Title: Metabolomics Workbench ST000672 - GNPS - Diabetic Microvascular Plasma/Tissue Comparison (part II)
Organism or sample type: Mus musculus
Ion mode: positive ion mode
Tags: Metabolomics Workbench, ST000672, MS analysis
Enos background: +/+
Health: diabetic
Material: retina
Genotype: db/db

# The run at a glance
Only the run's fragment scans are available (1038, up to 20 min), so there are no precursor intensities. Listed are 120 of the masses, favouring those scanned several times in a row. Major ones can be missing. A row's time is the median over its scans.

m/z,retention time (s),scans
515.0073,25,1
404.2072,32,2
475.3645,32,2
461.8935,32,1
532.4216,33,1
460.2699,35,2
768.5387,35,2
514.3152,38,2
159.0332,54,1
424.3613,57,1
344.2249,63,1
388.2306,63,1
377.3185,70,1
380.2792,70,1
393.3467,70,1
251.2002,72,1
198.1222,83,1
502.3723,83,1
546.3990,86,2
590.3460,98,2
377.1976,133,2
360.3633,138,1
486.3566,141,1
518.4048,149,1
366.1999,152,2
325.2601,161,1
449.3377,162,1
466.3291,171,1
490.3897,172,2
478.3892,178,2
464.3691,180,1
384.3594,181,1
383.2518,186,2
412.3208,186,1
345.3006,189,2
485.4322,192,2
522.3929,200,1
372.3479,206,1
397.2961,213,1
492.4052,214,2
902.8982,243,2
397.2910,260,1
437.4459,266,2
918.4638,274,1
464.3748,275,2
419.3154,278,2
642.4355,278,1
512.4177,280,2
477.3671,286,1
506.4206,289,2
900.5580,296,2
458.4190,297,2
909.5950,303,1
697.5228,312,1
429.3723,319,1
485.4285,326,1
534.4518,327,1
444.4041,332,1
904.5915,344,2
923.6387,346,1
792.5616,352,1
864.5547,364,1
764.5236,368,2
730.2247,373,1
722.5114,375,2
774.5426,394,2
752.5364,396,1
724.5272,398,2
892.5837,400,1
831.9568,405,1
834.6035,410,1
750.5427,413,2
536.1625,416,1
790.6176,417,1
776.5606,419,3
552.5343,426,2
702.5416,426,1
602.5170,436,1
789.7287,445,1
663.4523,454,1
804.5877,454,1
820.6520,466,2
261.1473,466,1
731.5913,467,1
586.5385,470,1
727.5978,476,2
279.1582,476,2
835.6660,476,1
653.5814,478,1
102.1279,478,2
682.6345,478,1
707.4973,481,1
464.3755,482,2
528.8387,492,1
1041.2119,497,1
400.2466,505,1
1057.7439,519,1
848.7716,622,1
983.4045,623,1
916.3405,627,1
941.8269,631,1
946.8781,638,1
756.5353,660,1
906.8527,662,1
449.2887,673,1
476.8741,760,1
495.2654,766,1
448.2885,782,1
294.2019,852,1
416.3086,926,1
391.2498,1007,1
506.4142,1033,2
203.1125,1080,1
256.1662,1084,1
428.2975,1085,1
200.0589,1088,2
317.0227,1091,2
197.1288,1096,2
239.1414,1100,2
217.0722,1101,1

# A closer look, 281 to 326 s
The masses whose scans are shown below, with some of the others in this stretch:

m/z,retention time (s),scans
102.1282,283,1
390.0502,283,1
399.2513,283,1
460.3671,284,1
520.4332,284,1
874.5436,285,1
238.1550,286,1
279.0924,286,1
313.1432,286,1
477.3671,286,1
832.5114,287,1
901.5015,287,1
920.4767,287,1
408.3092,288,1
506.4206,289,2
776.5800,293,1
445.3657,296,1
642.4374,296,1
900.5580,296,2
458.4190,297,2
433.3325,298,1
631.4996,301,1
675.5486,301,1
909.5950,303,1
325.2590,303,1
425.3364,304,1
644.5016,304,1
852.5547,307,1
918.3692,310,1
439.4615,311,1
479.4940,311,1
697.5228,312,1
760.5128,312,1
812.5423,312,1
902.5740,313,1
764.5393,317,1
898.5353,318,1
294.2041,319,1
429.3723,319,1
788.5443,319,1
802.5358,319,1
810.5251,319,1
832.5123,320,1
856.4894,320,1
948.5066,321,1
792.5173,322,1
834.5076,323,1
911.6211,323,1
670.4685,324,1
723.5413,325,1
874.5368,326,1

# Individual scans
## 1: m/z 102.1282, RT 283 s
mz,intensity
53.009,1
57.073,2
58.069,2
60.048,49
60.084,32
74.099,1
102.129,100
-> Ion formula probably C6H16N+. Possibly formed in the source.

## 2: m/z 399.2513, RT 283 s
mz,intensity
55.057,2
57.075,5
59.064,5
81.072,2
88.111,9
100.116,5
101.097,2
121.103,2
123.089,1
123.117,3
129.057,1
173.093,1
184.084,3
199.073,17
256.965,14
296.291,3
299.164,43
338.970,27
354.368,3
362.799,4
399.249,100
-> Likely Tri(butoxyethyl)phosphate, CCCCOCCOP(=O)(OCCOCCCC)OCCOCCCC or a close isomer (C18H39O7P, [M+H]+).

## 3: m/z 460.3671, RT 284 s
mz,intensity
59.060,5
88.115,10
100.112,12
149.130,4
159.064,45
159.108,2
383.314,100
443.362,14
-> Ion formula probably C25H50NO6+.
Fragment ions: 159.064 C7H11O4+; 383.314 C23H43O4+ (C2H7NO2 lost)

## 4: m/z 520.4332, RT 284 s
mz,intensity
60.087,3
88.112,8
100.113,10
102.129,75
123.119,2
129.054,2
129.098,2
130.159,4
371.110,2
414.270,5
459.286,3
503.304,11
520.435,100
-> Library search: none. No confident formula. Small ions: 130.159 C8H20N+, 102.129 C6H16N+, 100.113 C6H14N+, 88.112 C5H14N+.

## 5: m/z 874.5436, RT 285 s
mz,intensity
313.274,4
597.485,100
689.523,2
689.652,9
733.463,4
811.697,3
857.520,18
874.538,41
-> PI 36:5, C45H77O13P, [M+NH4]+; phosphatidylinositol by its class-specific fragments. Sum composition; the individual chains are not resolved.
Fragment ions: 313.274 C19H37O3+; 733.463 C38H70O11P+ (C7H11NO2 lost); 857.520 C45H78O13P+ (NH3 lost); 874.538 precursor

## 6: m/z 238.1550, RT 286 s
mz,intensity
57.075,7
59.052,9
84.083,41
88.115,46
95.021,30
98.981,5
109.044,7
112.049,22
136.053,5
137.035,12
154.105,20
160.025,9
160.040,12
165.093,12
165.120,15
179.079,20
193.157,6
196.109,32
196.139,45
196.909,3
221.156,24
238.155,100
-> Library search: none. No confident formula. Precursor loses C3H6 to 196.109. Small ions: 112.049 C4H6N3O+.

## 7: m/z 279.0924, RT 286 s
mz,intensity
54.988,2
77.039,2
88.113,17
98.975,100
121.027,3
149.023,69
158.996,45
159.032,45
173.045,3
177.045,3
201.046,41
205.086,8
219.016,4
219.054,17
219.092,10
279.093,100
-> Likely metal adduct ion.

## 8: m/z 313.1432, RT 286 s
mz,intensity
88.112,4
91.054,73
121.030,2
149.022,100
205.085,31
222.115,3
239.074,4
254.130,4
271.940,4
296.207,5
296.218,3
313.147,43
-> Likely Benzyl butyl phthalate, CCCCOC(=O)c1ccccc1C(=O)OCc1ccccc1 or a close isomer (C19H20O4, [M+H]+). Likely class: Benzene and substituted derivatives.
Fragment ions: 91.054 C7H7+; 149.022 C8H5O3+ (C11H16O lost); 205.085 C12H13O3+ (C7H8O lost); 313.147 precursor
Possible structures for C19H20O4 [M+H]+ (probability): Benzyl butyl phthalate, CCCCOC(=O)c1ccccc1C(=O)OCc1ccccc1, p=0.45; not listed, p=0.55

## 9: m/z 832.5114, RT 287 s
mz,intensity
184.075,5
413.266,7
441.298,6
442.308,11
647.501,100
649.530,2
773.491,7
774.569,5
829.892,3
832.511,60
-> Lipid: PS 40:8 (C46H74NO10P, [M+H]+).

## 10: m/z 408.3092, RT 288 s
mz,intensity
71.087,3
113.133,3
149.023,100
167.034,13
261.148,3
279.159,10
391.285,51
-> C24H42NO4+; most likely C24H38O4 as [M+NH4]+. No structure assigned. Likely class: Benzene and substituted derivatives.
Fragment ions: 149.023 C8H5O3+; 167.034 C8H7O4+; 279.159 C16H23O4+ (C8H19N lost); 391.285 C24H39O4+ (NH3 lost)

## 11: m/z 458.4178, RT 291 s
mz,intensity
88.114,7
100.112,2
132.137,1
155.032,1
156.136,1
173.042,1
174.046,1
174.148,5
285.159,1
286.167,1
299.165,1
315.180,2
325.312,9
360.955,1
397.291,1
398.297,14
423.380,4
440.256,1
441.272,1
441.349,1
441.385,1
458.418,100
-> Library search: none. No confident formula. Precursor loses H2O + NH3 to 423.380. Small ions: 132.137 C7H18NO+, 100.112 C6H14N+.

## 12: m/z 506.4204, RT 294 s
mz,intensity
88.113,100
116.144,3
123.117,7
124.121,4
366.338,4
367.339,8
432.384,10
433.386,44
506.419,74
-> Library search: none. No confident formula. Small ions: 123.117 C9H15+, 88.113 C5H14N+.

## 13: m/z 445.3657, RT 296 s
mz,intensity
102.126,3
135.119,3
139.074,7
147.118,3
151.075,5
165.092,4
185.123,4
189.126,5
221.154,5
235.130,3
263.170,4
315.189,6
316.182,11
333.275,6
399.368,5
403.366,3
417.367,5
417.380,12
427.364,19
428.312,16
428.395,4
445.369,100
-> Ion formula probably C29H49O3+. This scan alone may not settle the call.

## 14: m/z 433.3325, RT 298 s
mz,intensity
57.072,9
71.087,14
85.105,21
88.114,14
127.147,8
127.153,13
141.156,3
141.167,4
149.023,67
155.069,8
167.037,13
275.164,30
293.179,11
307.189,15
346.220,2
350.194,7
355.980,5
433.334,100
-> Composition C27H45O4+; not identified further. This scan alone may not settle the call.
Fragment ions: 71.087 C5H11+; 149.023 C8H5O3+; 155.069 C8H11O3+; 275.164 C17H23O3+ (C10H22O lost); 307.189 C18H27O4+ (C9H18 lost); 433.334 precursor

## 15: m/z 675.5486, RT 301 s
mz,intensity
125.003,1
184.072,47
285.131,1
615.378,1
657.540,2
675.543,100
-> C37H76N2O6P+; most likely C37H75N2O6P as [M+H]+. No structure assigned. Likely class: Sphingolipids.
Fragment ions: 184.072 C5H15NO4P+; 675.543 precursor

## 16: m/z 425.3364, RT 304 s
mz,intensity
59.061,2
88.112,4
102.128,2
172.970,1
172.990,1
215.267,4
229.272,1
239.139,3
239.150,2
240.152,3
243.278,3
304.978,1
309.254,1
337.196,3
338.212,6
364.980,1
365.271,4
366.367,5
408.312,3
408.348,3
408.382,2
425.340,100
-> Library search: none. No confident formula. Precursor loses NH3 to 408.312. Small ions: 102.128 C6H16N+, 88.112 C5H14N+, 59.061 C2H7N2+.

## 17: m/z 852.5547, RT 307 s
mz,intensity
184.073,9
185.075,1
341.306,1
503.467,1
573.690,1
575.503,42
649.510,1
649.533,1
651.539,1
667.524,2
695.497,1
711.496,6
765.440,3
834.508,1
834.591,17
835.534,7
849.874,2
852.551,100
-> Level 4: C43H83NO13P+.
Fragment ions: 184.073 C5H15NO4P+; 575.503 C37H67O4+; 667.524 C36H76O8P+ (C7H7NO5 lost); 835.534 C43H80O13P+ (NH3 lost); 852.551 precursor

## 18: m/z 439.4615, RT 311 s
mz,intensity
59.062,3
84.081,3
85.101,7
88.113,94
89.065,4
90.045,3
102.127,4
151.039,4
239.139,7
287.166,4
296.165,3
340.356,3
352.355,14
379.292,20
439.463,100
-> C28H59N2O+; most likely C28H59N2O as [M]+. No structure assigned.
Fragment ions: 85.101 C6H13+; 88.113 C5H14N+; 102.127 C6H16N+; 352.355 C23H46NO+ (C5H13N lost); 439.463 precursor

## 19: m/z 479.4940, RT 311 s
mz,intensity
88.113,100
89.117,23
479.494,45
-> Composition C31H63N2O+; not identified further. This scan alone may not settle the call.
Fragment ions: 88.113 C5H14N+; 479.494 precursor

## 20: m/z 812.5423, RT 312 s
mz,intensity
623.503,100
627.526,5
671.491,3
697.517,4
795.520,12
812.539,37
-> phosphatidylglycerol (or its isomer BMP); PG 38:6; C44H75O10P; [M+NH4]+.
Fragment ions: 697.517 C40H74O7P+ (C4H5NO3 lost); 795.520 C44H76O10P+ (NH3 lost); 812.539 precursor

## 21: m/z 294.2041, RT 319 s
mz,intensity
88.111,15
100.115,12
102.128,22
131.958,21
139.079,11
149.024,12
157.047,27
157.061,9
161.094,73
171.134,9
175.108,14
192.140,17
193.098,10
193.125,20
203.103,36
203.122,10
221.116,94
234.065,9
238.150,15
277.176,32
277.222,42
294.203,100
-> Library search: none. No confident formula. Small ions: 102.128 C6H16N+, 88.111 C5H14N+.

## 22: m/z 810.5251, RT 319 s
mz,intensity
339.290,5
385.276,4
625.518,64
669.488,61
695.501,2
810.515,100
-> phosphatidylserine; PS 38:5; C44H76NO10P; [M+H]+. Sum composition; the individual chains are not resolved.
Fragment ions: 339.290 C21H39O3+; 385.276 C25H37O3+

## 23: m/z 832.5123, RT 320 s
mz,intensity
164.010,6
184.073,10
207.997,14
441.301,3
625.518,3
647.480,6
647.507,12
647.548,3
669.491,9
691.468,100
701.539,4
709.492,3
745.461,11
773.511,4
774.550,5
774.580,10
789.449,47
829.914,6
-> Elutes with scan 22, and the two masses fit one molecule, C44H76NO10P, as [M+H]+ there and [M+Na]+ here. Probably PS 38:5, C44H76NO10P, as [M+Na]+. Another ion of the same compound would help confirm this.
Fragment ions: 207.997 C3H8NNaO6P+

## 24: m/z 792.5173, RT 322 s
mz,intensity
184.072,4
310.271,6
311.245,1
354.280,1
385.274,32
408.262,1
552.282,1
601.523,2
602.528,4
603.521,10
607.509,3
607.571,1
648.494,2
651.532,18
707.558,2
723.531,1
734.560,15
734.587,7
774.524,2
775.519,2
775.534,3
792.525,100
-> Tentatively the lipid PS 38:5 (C44H76NO10P, [M+H-H2O]+). Another ion of the same compound would help confirm this.
Fragment ions: 184.072 C5H15NO4P+; 601.523 C39H69O4+ (C5H6NO5P lost); 792.525 precursor

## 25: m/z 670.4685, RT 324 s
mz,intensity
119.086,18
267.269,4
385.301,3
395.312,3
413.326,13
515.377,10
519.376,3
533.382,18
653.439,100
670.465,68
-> C40H64NO7+; most likely C40H60O7 as [M+NH4]+. No structure assigned.
Fragment ions: 119.086 C9H11+; 267.269 C18H35O+; 413.326 C24H45O5+; 515.377 C32H51O5+ (C8H13NO2 lost); 533.382 C32H53O6+ (C8H11NO lost); 653.439 C40H61O7+ (NH3 lost); 670.465 precursor

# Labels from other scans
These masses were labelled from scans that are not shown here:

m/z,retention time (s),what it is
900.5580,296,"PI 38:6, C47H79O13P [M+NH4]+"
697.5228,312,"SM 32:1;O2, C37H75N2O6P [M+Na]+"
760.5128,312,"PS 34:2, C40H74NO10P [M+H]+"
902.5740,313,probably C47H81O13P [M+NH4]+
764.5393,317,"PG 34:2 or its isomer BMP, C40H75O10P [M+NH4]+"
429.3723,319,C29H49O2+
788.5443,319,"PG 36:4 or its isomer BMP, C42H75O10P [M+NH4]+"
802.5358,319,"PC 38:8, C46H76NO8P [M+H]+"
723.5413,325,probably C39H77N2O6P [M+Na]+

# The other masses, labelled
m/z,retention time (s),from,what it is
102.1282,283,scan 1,tentatively C6H16N+
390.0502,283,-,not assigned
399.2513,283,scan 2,"likely Tri(butoxyethyl)phosphate or an isomer, C18H39O7P [M+H]+, usually a lab contaminant"
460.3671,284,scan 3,tentatively C25H50NO6+
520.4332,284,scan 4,not assigned
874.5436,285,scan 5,"PI 36:5, C45H77O13P [M+NH4]+"
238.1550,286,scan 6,not assigned
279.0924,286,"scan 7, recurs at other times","probably a metal adduct ion (perhaps background, or a peak's tail)"
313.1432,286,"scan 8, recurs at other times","likely Benzyl butyl phthalate or an isomer, C19H20O4 [M+H]+, usually a lab contaminant (perhaps background, or a peak's tail)"
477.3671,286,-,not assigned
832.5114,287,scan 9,"PS 40:8, C46H74NO10P [M+H]+"
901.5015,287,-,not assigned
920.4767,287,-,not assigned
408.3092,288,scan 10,probably C24H38O4 [M+NH4]+
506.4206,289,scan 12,not assigned
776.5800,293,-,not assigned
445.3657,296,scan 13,tentatively C29H49O3+
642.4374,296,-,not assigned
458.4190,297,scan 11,not assigned
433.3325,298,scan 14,probably C27H45O4+
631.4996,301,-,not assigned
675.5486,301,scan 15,probably C37H75N2O6P [M+H]+
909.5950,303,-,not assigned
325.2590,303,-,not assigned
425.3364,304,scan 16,not assigned
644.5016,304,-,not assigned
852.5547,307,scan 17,C43H83NO13P+
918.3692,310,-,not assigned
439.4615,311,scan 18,probably C28H59N2O [M]+
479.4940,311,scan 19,probably C31H63N2O+
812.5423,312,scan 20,"PG 38:6 or its isomer BMP, C44H75O10P [M+NH4]+"
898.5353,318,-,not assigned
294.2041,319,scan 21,not assigned
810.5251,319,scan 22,"PS 38:5, C44H76NO10P [M+H]+"
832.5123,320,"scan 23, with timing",probably [M+Na]+ of the molecule that gives 810.5251 (PS 38:5)
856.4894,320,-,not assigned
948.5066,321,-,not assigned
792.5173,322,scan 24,"tentatively PS 38:5, C44H76NO10P [M+H-H2O]+"
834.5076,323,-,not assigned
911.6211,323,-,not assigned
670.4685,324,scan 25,probably C40H60O7 [M+NH4]+
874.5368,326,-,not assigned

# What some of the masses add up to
- At 319 s, 2 masses probably come from one molecule, PS 38:5 (C44H76NO10P): 810.5251 [M+H]+ and 832.5123 [M+Na]+.